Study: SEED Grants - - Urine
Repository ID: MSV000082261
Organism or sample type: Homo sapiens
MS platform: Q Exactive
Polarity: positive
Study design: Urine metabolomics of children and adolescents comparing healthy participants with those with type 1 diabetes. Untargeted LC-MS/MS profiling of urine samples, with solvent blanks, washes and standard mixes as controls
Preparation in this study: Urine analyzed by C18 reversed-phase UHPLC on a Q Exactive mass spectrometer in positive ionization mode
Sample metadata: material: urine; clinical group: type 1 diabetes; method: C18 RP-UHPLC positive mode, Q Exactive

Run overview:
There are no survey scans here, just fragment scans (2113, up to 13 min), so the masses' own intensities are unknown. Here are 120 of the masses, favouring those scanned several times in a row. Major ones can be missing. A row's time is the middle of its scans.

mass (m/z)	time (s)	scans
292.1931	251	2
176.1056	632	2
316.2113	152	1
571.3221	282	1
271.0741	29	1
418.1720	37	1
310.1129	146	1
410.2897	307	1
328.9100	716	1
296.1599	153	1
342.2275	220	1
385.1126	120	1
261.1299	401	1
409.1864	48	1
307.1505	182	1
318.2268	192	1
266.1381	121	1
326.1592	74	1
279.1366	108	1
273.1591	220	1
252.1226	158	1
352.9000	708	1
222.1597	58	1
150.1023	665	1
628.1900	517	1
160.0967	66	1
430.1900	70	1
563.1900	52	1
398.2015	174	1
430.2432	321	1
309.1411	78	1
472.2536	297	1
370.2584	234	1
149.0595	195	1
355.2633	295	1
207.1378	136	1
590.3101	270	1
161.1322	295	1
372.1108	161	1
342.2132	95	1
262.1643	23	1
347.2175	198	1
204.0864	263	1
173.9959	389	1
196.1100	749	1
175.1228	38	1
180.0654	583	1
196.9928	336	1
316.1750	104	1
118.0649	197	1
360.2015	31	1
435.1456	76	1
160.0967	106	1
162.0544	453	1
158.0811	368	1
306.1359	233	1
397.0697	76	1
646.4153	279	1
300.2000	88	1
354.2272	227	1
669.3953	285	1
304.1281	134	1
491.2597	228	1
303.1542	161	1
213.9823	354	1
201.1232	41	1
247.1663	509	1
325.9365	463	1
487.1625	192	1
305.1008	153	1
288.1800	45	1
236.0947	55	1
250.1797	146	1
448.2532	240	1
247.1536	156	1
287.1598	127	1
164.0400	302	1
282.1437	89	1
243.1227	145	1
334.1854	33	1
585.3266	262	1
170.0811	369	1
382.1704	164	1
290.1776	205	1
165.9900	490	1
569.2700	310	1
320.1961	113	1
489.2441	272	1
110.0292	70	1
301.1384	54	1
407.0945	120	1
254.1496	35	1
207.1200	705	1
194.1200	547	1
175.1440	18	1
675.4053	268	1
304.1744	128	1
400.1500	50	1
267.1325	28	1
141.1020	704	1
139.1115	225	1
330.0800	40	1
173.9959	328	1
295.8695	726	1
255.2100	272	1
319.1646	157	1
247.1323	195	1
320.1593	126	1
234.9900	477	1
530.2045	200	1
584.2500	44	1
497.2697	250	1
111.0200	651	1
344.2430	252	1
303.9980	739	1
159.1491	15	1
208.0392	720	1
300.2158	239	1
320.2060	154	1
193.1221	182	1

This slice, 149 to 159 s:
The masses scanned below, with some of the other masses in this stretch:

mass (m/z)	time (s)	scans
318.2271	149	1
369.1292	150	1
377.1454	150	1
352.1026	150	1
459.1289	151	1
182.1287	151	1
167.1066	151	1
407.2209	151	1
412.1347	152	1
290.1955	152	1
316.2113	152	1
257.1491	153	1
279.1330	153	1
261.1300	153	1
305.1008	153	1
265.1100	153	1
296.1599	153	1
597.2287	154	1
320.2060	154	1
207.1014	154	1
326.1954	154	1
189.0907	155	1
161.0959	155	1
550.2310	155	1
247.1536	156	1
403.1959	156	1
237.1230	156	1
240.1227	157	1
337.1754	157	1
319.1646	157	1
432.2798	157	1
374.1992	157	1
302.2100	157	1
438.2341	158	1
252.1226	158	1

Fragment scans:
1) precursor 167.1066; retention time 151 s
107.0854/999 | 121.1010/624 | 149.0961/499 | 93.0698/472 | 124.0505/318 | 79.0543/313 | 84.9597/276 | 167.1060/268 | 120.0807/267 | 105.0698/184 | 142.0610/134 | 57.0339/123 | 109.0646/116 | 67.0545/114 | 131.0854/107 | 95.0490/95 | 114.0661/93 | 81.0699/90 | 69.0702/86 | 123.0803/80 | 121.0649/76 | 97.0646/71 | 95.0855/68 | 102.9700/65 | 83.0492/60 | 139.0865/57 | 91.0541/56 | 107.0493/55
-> Losses from the precursor: H2O to 149.0961, 2 H2O to 131.0854, CH2O2 to 121.1010, C2H4O2 to 107.0854. Formula candidates: C10H15O2+, score 0.92. Assuming C10H15O2+: fragments: 149.0961 C10H13O+, 131.0854 C10H11+, 123.0803 C8H11O+, 121.1010 C9H13+, 121.0649 C8H9O+, 109.0646 C7H9O+, 107.0854 C8H11+, 107.0493 C7H7O+, 105.0698 C8H9+, 97.0646 C6H9O+, 95.0855 C7H11+, 95.0490 C6H7O+, 93.0698 C7H9+, 91.0541 C7H7+, 83.0492 C5H7O+, 81.0699 C6H9+, 79.0543 C6H7+, 69.0702 C5H9+, 67.0545 C5H7+, 57.0339 C3H5O+.

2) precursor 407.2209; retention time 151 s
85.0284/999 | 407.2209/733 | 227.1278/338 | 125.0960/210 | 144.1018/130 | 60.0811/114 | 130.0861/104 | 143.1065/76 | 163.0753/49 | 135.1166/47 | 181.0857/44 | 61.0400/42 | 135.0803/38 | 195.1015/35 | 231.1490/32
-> Ion C18H35N2O6S+, likely [M+H]+ of C18H34N2O6S; structure open.
Peak formulas, by exact mass:
  m/z 60.0811 C3H10N+
  m/z 85.0284 C4H5O2+
  m/z 125.0960 C8H13O+
  m/z 130.0861 C6H12NO2+
  m/z 135.1166 C10H15+
  m/z 143.1065 C8H15O2+
  m/z 144.1018 C7H14NO2+
  m/z 163.0753 C10H11O2+
  m/z 181.0857 C10H13O3+
  m/z 227.1278 C12H19O4+ (loss of C6H16N2O2S)
  m/z 407.2209 C18H35N2O6S+ precursor
Chance of each structure for C18H34N2O6S [M+H]+:
  CCCCCC(CC(=O)OC(CC(=O)[O-])C[N+](C)(C)C)SCC(N)C(=O)O (in silico): 0.19
  not listed: 0.81

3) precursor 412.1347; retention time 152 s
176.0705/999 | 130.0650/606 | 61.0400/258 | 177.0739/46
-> Formula candidates: C17H22N3O9+, score 0.88. Top candidate: [M+H]+ of C17H21N3O9. Assuming C17H22N3O9+: peaks explained: 176.0705 C10H10NO2+, 130.0650 C9H8N+.

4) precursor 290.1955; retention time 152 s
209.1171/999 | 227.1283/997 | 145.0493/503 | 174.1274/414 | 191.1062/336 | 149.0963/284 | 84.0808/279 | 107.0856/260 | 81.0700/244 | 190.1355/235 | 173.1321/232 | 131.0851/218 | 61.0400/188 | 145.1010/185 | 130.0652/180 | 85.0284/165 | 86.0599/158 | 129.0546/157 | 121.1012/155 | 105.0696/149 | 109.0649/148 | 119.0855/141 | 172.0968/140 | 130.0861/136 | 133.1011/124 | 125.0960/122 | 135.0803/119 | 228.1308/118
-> Best ion formula, uncertain: C14H28NO5+.
Peak formulas, by exact mass:
  m/z 81.0700 C6H9+
  m/z 85.0284 C4H5O2+
  m/z 105.0696 C8H9+
  m/z 107.0856 C8H11+
  m/z 109.0649 C7H9O+
  m/z 119.0855 C9H11+
  m/z 121.1012 C9H13+
  m/z 125.0960 C8H13O+ (loss of C6H15NO4)
  m/z 129.0546 C6H9O3+ (loss of C8H19NO2)
  m/z 131.0851 C10H11+
  m/z 133.1011 C10H13+
  m/z 135.0803 C9H11O+
  m/z 145.0493 C6H9O4+ (loss of C8H19NO)
  m/z 145.1010 C11H13+
  m/z 149.0963 C10H13O+
  m/z 172.0968 C8H14NO3+ (loss of C6H14O2)
  m/z 173.1321 C13H17+
  m/z 174.1274 C12H16N+
  m/z 190.1355 C13H18O+•
  m/z 191.1062 C12H15O2+
  m/z 209.1171 C12H17O3+
  m/z 227.1283 C12H19O4+

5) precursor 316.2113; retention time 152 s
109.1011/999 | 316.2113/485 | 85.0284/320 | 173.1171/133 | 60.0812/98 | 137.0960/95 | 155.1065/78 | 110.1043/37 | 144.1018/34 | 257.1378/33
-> The ion is C16H30NO5+. Likely class: Fatty Acyls.
Peak formulas, by exact mass:
  m/z 60.0812 C3H10N+
  m/z 85.0284 C4H5O2+
  m/z 109.1011 C8H13+
  m/z 137.0960 C9H13O+ (loss of C7H17NO4)
  m/z 155.1065 C9H15O2+ (loss of C7H15NO3)
  m/z 173.1171 C9H17O3+ (loss of C7H13NO2)
  m/z 316.2113 C16H30NO5+ precursor

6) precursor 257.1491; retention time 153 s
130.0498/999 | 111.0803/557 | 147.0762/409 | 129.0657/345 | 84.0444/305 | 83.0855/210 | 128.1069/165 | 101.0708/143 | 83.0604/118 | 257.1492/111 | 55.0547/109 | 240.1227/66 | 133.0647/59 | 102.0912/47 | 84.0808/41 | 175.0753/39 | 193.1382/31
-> Ion C12H21N2O4+, likely [M+H]+ of C12H20N2O4; structure open. Likely class: Carboxylic acids and derivatives.
Peak formulas, by exact mass:
  m/z 55.0547 C4H7+
  m/z 83.0604 C4H7N2+ (loss of C8H14O4)
  m/z 83.0855 C6H11+ (loss of C6H10N2O4)
  m/z 84.0444 C4H6NO+ (loss of C8H15NO3)
  m/z 84.0808 C5H10N+ (loss of C7H11NO4)
  m/z 101.0708 C4H9N2O+ (loss of C8H12O3)
  m/z 102.0912 C5H12NO+ (loss of C7H9NO3)
  m/z 111.0803 C7H11O+ (loss of C5H10N2O3)
  m/z 128.1069 C7H14NO+ (loss of C5H7NO3)
  m/z 129.0657 C5H9N2O2+ (loss of C7H12O2)
  m/z 130.0498 C5H8NO3+ (loss of C7H13NO)
  m/z 133.0647 C9H9O+
  m/z 147.0762 C5H11N2O3+ (loss of C7H10O)
  m/z 240.1227 C12H18NO4+ (loss of NH3)
  m/z 257.1492 C12H21N2O4+ precursor
Chance of each structure for C12H20N2O4 [M+H]+:
  N(2)-[(2E)-3-methylhex-2-enoyl]-glutamine, CCCC(C)=CC(=O)NC(CCC(N)=O)C(=O)O: 0.17
  5-amino-2-(hept-2-enoylamino)-5-oxopentanoic acid, CCCCC=CC(=O)NC(CCC(N)=O)C(=O)O (in silico): 0.06
  not listed: 0.77

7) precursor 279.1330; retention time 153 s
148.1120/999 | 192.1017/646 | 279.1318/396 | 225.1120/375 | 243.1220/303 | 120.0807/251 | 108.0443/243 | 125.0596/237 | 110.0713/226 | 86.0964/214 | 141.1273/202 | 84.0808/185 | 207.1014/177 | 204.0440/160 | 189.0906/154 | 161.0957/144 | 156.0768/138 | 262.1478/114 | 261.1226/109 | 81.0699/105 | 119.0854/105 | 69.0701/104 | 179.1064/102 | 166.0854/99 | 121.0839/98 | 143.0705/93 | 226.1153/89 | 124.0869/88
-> Best ion formula, uncertain: C14H19N2O4+. Another ion of the same compound would help confirm this.
Peak formulas, by exact mass:
  m/z 69.0701 C5H9+
  m/z 81.0699 C6H9+ (loss of C8H10N2O4)
  m/z 84.0808 C5H10N+ (loss of C9H9NO4)
  m/z 86.0964 C5H12N+ (loss of C9H7NO4)
  m/z 108.0443 C6H6NO+ (loss of C8H13NO3)
  m/z 119.0854 C9H11+ (loss of C5H8N2O4)
  m/z 120.0807 C8H10N+ (loss of C6H9NO4)
  m/z 125.0596 C7H9O2+ (loss of C7H10N2O2)
  m/z 143.0705 C7H11O3+ (loss of C7H8N2O)
  m/z 148.1120 C10H14N+ (loss of C4H5NO4)
  m/z 161.0957 C11H13O+ (loss of C3H6N2O3)
  m/z 166.0854 C9H12NO2+ (loss of C5H7NO2)
  m/z 179.1064 C11H15O2+ (loss of C3H4N2O2)
  m/z 189.0906 C12H13O2+ (loss of C2H6N2O2)
  m/z 192.1017 C11H14NO2+ (loss of C3H5NO2)
  m/z 207.1014 C12H15O3+ (loss of C2H4N2O)
  m/z 225.1120 C12H17O4+ (loss of C2H2N2)
  m/z 261.1226 C14H17N2O3+ (loss of H2O)
  m/z 279.1318 C14H19N2O4+ precursor

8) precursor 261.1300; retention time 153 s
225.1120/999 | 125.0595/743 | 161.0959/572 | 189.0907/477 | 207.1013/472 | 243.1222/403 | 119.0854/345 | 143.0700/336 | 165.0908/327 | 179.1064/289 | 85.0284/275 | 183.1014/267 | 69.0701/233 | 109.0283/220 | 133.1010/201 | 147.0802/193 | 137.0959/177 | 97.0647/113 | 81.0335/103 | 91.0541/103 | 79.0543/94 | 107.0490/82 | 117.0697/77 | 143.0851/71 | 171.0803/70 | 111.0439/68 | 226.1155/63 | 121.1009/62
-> Best ion formula, uncertain: C10H22NaO6+. Another ion of the same compound would help confirm this.
Peak formulas, by exact mass:
  m/z 69.0701 C5H9+
  m/z 79.0543 C6H7+
  m/z 81.0335 C5H5O+
  m/z 85.0284 C4H5O2+
  m/z 91.0541 C7H7+
  m/z 97.0647 C6H9O+
  m/z 107.0490 C7H7O+
  m/z 109.0283 C6H5O2+
  m/z 111.0439 C6H7O2+
  m/z 117.0697 C9H9+
  m/z 119.0854 C9H11+
  m/z 121.1009 C9H13+
  m/z 125.0595 C7H9O2+
  m/z 133.1010 C10H13+
  m/z 137.0959 C9H13O+
  m/z 143.0700 C7H11O3+
  m/z 165.0908 C10H13O2+
  m/z 183.1014 C10H15O3+

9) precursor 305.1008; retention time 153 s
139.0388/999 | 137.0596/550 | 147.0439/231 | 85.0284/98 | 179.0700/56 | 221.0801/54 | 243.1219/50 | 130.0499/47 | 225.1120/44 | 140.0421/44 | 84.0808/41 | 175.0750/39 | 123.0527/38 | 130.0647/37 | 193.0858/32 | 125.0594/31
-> Tentatively Symplocosidin, COc1cc(C2Oc3cc(O)cc(O)c3CC2O)ccc1O (C16H16O6, [M+H]+). Likely class: Flavonoids.
Peak formulas, by exact mass:
  m/z 85.0284 C4H5O2+
  m/z 137.0596 C8H9O2+ (loss of C8H8O4)
  m/z 139.0388 C7H7O3+ (loss of C9H10O3)
  m/z 147.0439 C9H7O2+ (loss of C7H10O4)
  m/z 179.0700 C10H11O3+ (loss of C6H6O3)
  m/z 221.0801 C12H13O4+ (loss of C4H4O2)
Chance of each structure for C16H16O6 [M+H]+:
  Symplocosidin, COc1cc(C2Oc3cc(O)cc(O)c3CC2O)ccc1O: 0.54
  4'-O-Methylcatechin, COc1ccc(C2Oc3cc(O)cc(O)c3CC2O)cc1O: 0.10
  not listed: 0.36

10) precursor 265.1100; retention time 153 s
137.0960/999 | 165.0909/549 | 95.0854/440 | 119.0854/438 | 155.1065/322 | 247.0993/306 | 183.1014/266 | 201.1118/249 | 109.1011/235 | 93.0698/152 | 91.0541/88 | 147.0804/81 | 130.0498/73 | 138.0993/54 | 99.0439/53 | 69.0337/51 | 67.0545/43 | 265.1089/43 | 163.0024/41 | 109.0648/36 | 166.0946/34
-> Losses from the precursor: H2O to 247.0993. Formula candidates: C11H21O5S+, score 0.79; C14H18ClN2O+, score 0.21. Assuming C11H21O5S+: fragment formulas: 247.0993 C11H19O4S+, 201.1118 C10H17O4+, 183.1014 C10H15O3+, 165.0909 C10H13O2+, 155.1065 C9H15O2+, 147.0804 C10H11O+, 137.0960 C9H13O+, 119.0854 C9H11+, 109.1011 C8H13+, 99.0439 C5H7O2+, 95.0854 C7H11+, 93.0698 C7H9+, 91.0541 C7H7+, 69.0337 C4H5O+, 67.0545 C5H7+.

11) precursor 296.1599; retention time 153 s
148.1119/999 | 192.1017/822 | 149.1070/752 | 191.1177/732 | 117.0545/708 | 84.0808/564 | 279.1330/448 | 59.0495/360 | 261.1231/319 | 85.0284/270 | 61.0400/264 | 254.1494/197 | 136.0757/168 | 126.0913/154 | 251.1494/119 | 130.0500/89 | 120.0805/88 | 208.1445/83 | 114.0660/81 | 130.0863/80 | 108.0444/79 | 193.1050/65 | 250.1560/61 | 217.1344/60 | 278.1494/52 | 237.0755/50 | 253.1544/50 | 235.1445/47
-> The ion is C14H22N3O4+. Likely class: Carboxylic acids and derivatives.
Peak formulas, by exact mass:
  m/z 59.0495 C3H7O+
  m/z 84.0808 C5H10N+
  m/z 85.0284 C4H5O2+
  m/z 108.0444 C6H6NO+ (loss of C8H16N2O3)
  m/z 114.0660 C4H8N3O+ (loss of C10H14O3)
  m/z 117.0545 C5H9O3+ (loss of C9H13N3O)
  m/z 120.0805 C8H10N+ (loss of C6H12N2O4)
  m/z 126.0913 C7H12NO+ (loss of C7H10N2O3)
  m/z 130.0500 C5H8NO3+ (loss of C9H14N2O)
  m/z 130.0863 C6H12NO2+ (loss of C8H10N2O2)
  m/z 136.0757 C8H10NO+ (loss of C6H12N2O3)
  m/z 148.1119 C10H14N+ (loss of C4H8N2O4)
  m/z 149.1070 C9H13N2+ (loss of C5H9NO4)
  m/z 191.1177 C11H15N2O+ (loss of C3H7NO3)
  m/z 192.1017 C11H14NO2+ (loss of C3H8N2O2)
  m/z 208.1445 C11H18N3O+ (loss of C3H4O3)
  m/z 217.1344 C13H17N2O+ (loss of CH5NO3)
  m/z 235.1445 C13H19N2O2+ (loss of CH3NO2)
  m/z 253.1544 C13H21N2O3+ (loss of HNCO)
  m/z 254.1494 C12H20N3O3+ (loss of C2H2O)
  m/z 261.1231 C14H17N2O3+ (loss of H2O + NH3)
  m/z 278.1494 C14H20N3O3+ (loss of H2O)
  m/z 279.1330 C14H19N2O4+ (loss of NH3)

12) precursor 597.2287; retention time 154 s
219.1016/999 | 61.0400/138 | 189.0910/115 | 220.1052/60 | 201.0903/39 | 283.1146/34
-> Formula candidates: C27H37N2O13+, score 0.51. Assuming C27H37N2O13+: assigned product ions: 219.1016 C13H15O3+, 189.0910 C12H13O2+.

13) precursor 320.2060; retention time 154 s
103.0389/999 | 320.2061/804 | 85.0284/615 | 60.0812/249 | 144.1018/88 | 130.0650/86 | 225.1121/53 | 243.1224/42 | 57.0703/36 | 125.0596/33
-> Lipid: CAR 8:0;O2 (C15H29NO6, [M+H]+).
Peak formulas, by exact mass:
  m/z 60.0812 C3H10N+
  m/z 85.0284 C4H5O2+
  m/z 103.0389 C4H7O3+
  m/z 130.0650 C9H8N+
  m/z 144.1018 C7H14NO2+ (loss of C8H16O4)
  m/z 225.1121 C12H17O4+
  m/z 243.1224 C12H19O5+
  m/z 320.2061 C15H30NO6+ precursor

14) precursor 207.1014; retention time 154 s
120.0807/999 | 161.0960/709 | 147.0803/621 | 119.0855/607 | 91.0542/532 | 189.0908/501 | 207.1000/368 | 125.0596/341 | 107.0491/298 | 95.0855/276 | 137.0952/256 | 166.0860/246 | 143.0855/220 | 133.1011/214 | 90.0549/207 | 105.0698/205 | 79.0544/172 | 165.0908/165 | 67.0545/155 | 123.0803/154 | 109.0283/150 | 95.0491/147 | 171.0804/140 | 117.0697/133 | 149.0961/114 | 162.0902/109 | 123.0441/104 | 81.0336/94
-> Losses from the precursor: H2O to 189.0908, CH2O2 to 161.0960, C2H4O2 to 147.0803, CH2O2 + H2O to 143.0855. By mass alone: 149.0961 C10H13O+, 143.0855 C11H11+, 133.1011 C10H13+, 125.0596 C7H9O2+, 123.0803 C8H11O+, 123.0441 C7H7O2+, 119.0855 C9H11+, 117.0697 C9H9+, 109.0283 C6H5O2+, 107.0491 C7H7O+, 105.0698 C8H9+, 95.0855 C7H11+, 95.0491 C6H7O+, 91.0542 C7H7+, 81.0336 C5H5O+, 79.0544 C6H7+, 67.0545 C5H7+.

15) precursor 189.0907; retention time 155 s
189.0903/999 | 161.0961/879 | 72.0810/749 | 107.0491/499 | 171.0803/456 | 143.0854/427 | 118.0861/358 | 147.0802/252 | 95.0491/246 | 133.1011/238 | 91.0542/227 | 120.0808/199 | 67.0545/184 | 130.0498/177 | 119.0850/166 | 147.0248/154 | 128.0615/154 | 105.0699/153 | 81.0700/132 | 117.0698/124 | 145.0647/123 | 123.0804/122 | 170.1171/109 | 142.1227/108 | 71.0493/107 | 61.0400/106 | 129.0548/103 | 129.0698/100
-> Losses from the precursor: H2O to 171.0803, CO to 161.0961, C2H2O to 147.0802, CH2O2 to 143.0854. By mass alone: 143.0854 C11H11+, 142.1227 C8H16NO+, 133.1011 C10H13+, 129.0698 C10H9+, 123.0804 C8H11O+, 120.0808 C8H10N+, 119.0850 C9H11+, 117.0698 C9H9+, 107.0491 C7H7O+, 105.0699 C8H9+, 95.0491 C6H7O+, 91.0542 C7H7+, 81.0700 C6H9+, 72.0810 C4H10N+, 71.0493 C4H7O+, 67.0545 C5H7+.

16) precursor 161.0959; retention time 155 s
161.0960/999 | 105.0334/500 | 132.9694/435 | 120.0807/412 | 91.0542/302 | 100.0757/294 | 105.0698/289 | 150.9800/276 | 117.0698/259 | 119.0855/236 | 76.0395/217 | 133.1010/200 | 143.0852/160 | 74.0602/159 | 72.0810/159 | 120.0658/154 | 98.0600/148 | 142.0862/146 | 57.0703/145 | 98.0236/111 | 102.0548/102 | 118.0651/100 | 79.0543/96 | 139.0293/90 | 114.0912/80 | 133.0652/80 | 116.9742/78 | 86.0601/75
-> Losses from the precursor: H2O to 143.0852, CO to 133.1010, C2H2O to 119.0855, C4H8 to 105.0334. By mass alone: 143.0852 C11H11+, 133.1010 C10H13+, 120.0807 C8H10N+, 119.0855 C9H11+, 118.0651 C8H8N+, 117.0698 C9H9+, 105.0698 C8H9+, 91.0542 C7H7+, 79.0543 C6H7+, 57.0703 C4H9+.

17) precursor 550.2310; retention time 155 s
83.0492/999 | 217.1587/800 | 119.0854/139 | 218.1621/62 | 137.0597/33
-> By mass alone: 119.0854 C9H11+, 83.0492 C5H7O+. Formula candidates: C31H33N3NaO5+, score 0.14.

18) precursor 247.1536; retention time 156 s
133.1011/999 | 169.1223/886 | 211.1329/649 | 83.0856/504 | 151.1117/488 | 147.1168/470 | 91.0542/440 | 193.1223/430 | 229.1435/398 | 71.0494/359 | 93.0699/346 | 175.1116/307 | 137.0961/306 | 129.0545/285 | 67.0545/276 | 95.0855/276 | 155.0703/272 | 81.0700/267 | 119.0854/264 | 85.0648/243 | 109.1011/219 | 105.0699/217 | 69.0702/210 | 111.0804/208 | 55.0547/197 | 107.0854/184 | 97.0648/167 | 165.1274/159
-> Formula C12H22O5 ([M+H]+), rings plus double bonds: 2. No structure assigned.
Peak formulas, by exact mass:
  m/z 55.0547 C4H7+ (loss of C8H16O5)
  m/z 67.0545 C5H7+ (loss of C7H16O5)
  m/z 69.0702 C5H9+ (loss of C7H14O5)
  m/z 71.0494 C4H7O+ (loss of C8H16O4)
  m/z 81.0700 C6H9+ (loss of C6H14O5)
  m/z 83.0856 C6H11+ (loss of C6H12O5)
  m/z 85.0648 C5H9O+ (loss of C7H14O4)
  m/z 91.0542 C7H7+
  m/z 93.0699 C7H9+
  m/z 95.0855 C7H11+ (loss of C5H12O5)
  m/z 97.0648 C6H9O+ (loss of C6H14O4)
  m/z 105.0699 C8H9+
  m/z 107.0854 C8H11+
  m/z 109.1011 C8H13+ (loss of C4H10O5)
  m/z 111.0804 C7H11O+ (loss of C5H12O4)
  m/z 119.0854 C9H11+
  m/z 129.0545 C6H9O3+ (loss of C6H14O2)
  m/z 133.1011 C10H13+
  m/z 137.0961 C9H13O+
  m/z 147.1168 C11H15+
  m/z 151.1117 C10H15O+
  m/z 165.1274 C11H17O+
  m/z 169.1223 C10H17O2+ (loss of C2H6O3)
  m/z 175.1116 C12H15O+
  m/z 193.1223 C12H17O2+ (loss of 3 H2O)
  m/z 211.1329 C12H19O3+ (loss of 2 H2O)
  m/z 229.1435 C12H21O4+ (loss of H2O)

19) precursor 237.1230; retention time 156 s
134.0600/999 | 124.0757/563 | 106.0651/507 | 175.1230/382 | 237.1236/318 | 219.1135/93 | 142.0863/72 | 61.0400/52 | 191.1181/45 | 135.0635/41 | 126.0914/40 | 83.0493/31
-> Ion C12H17N2O3+, likely [M+H]+ of C12H16N2O3; structure open.
Peak formulas, by exact mass:
  m/z 106.0651 C7H8N+ (loss of C5H9NO3)
  m/z 124.0757 C7H10NO+ (loss of C5H7NO2)
  m/z 126.0914 C7H12NO+ (loss of C5H5NO2)
  m/z 134.0600 C8H8NO+ (loss of C4H9NO2)
  m/z 142.0863 C7H12NO2+ (loss of C5H5NO)
  m/z 175.1230 C11H15N2+ (loss of CH2O3)
  m/z 191.1181 C11H15N2O+ (loss of CH2O2)
  m/z 219.1135 C12H15N2O2+ (loss of H2O)
  m/z 237.1236 C12H17N2O3+ precursor

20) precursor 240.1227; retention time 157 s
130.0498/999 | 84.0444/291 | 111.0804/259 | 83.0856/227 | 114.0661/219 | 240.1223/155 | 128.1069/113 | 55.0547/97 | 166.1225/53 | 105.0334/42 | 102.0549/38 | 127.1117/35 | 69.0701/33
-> Elutes with scan 6, and together they fit one molecule, C12H20N2O4, as [M+H]+ there and [M+H-NH3]+ here. So this ion is probably C12H18NO4+.
Peak formulas, by exact mass:
  m/z 55.0547 C4H7+ (loss of C8H11NO4)
  m/z 69.0701 C5H9+ (loss of C7H9NO4)
  m/z 83.0856 C6H11+ (loss of C6H7NO4)
  m/z 84.0444 C4H6NO+ (loss of C8H12O3)
  m/z 102.0549 C4H8NO2+ (loss of C8H10O2)
  m/z 111.0804 C7H11O+ (loss of C5H7NO3)
  m/z 128.1069 C7H14NO+ (loss of C5H4O3)
  m/z 130.0498 C5H8NO3+ (loss of C7H10O)
  m/z 166.1225 C10H16NO+ (loss of C2H2O3)
  m/z 240.1223 C12H18NO4+ precursor

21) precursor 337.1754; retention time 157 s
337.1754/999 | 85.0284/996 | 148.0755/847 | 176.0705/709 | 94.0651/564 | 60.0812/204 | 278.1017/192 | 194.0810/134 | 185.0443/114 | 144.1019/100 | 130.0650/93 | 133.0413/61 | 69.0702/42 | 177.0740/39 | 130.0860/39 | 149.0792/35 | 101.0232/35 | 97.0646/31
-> Ion C17H25N2O5+, likely [M+H]+ of C17H24N2O5; structure open.
Peak formulas, by exact mass:
  m/z 60.0812 C3H10N+
  m/z 69.0702 C5H9+
  m/z 85.0284 C4H5O2+
  m/z 94.0651 C6H8N+
  m/z 130.0650 C9H8N+
  m/z 144.1019 C7H14NO2+ (loss of C10H11NO3)
  m/z 148.0755 C9H10NO+ (loss of C8H15NO4)
  m/z 176.0705 C10H10NO2+ (loss of C7H15NO3)
  m/z 185.0443 C8H9O5+ (loss of C9H16N2)
  m/z 194.0810 C10H12NO3+ (loss of C7H13NO2)
  m/z 278.1017 C14H16NO5+ (loss of C3H9N)
  m/z 337.1754 C17H25N2O5+ precursor
Chance of each structure for C17H24N2O5 [M+H]+:
  C[N+](C)(C)CC(CC(=O)[O-])OC(=O)CCC(=O)Nc1ccccc1 (in silico): 0.22
  not listed: 0.78

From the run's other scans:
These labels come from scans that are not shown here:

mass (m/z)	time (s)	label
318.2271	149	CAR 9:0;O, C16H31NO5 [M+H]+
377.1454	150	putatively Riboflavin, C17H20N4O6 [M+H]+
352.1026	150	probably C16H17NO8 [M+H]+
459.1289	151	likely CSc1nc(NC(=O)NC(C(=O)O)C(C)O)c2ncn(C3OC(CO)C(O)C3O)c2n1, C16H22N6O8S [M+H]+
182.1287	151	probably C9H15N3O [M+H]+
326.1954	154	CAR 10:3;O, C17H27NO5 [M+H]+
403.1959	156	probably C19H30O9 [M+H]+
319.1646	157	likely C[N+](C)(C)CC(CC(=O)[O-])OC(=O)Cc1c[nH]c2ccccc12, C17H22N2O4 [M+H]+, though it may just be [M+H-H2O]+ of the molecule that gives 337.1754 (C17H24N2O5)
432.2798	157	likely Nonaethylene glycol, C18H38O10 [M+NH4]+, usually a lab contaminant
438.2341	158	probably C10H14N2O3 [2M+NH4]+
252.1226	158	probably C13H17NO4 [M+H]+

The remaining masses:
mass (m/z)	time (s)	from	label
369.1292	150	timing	probably [M+NH4]+ of the molecule that gives 352.1026 (C16H17NO8)
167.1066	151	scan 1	unknown
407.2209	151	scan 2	probably C18H34N2O6S [M+H]+
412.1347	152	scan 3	unknown
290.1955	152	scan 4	tentatively C14H28NO5+
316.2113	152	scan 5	C16H30NO5+
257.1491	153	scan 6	probably C12H20N2O4 [M+H]+
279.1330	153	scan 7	tentatively C14H19N2O4+
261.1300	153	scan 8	tentatively C10H22NaO6+
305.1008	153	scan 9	tentatively Symplocosidin, C16H16O6 [M+H]+
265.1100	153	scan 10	unknown
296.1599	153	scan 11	C14H22N3O4+
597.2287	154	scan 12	unknown
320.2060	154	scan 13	CAR 8:0;O2, C15H29NO6 [M+H]+
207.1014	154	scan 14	unknown
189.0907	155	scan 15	unknown
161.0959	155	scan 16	unknown
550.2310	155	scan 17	unknown
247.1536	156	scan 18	probably C12H22O5 [M+H]+
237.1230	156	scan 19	probably C12H16N2O3 [M+H]+
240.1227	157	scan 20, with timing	probably [M+H-NH3]+ of the molecule that gives 257.1491 (C12H20N2O4)
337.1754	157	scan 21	probably C17H24N2O5 [M+H]+
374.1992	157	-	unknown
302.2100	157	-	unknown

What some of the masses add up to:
- At 150 s, 2 masses probably come from one molecule, C16H17NO8: 352.1026 [M+H]+ and 369.1292 [M+NH4]+.
- At 153 s, 2 masses probably come from one molecule, C12H20N2O4: 257.1491 [M+H]+ and 240.1227 [M+H-NH3]+.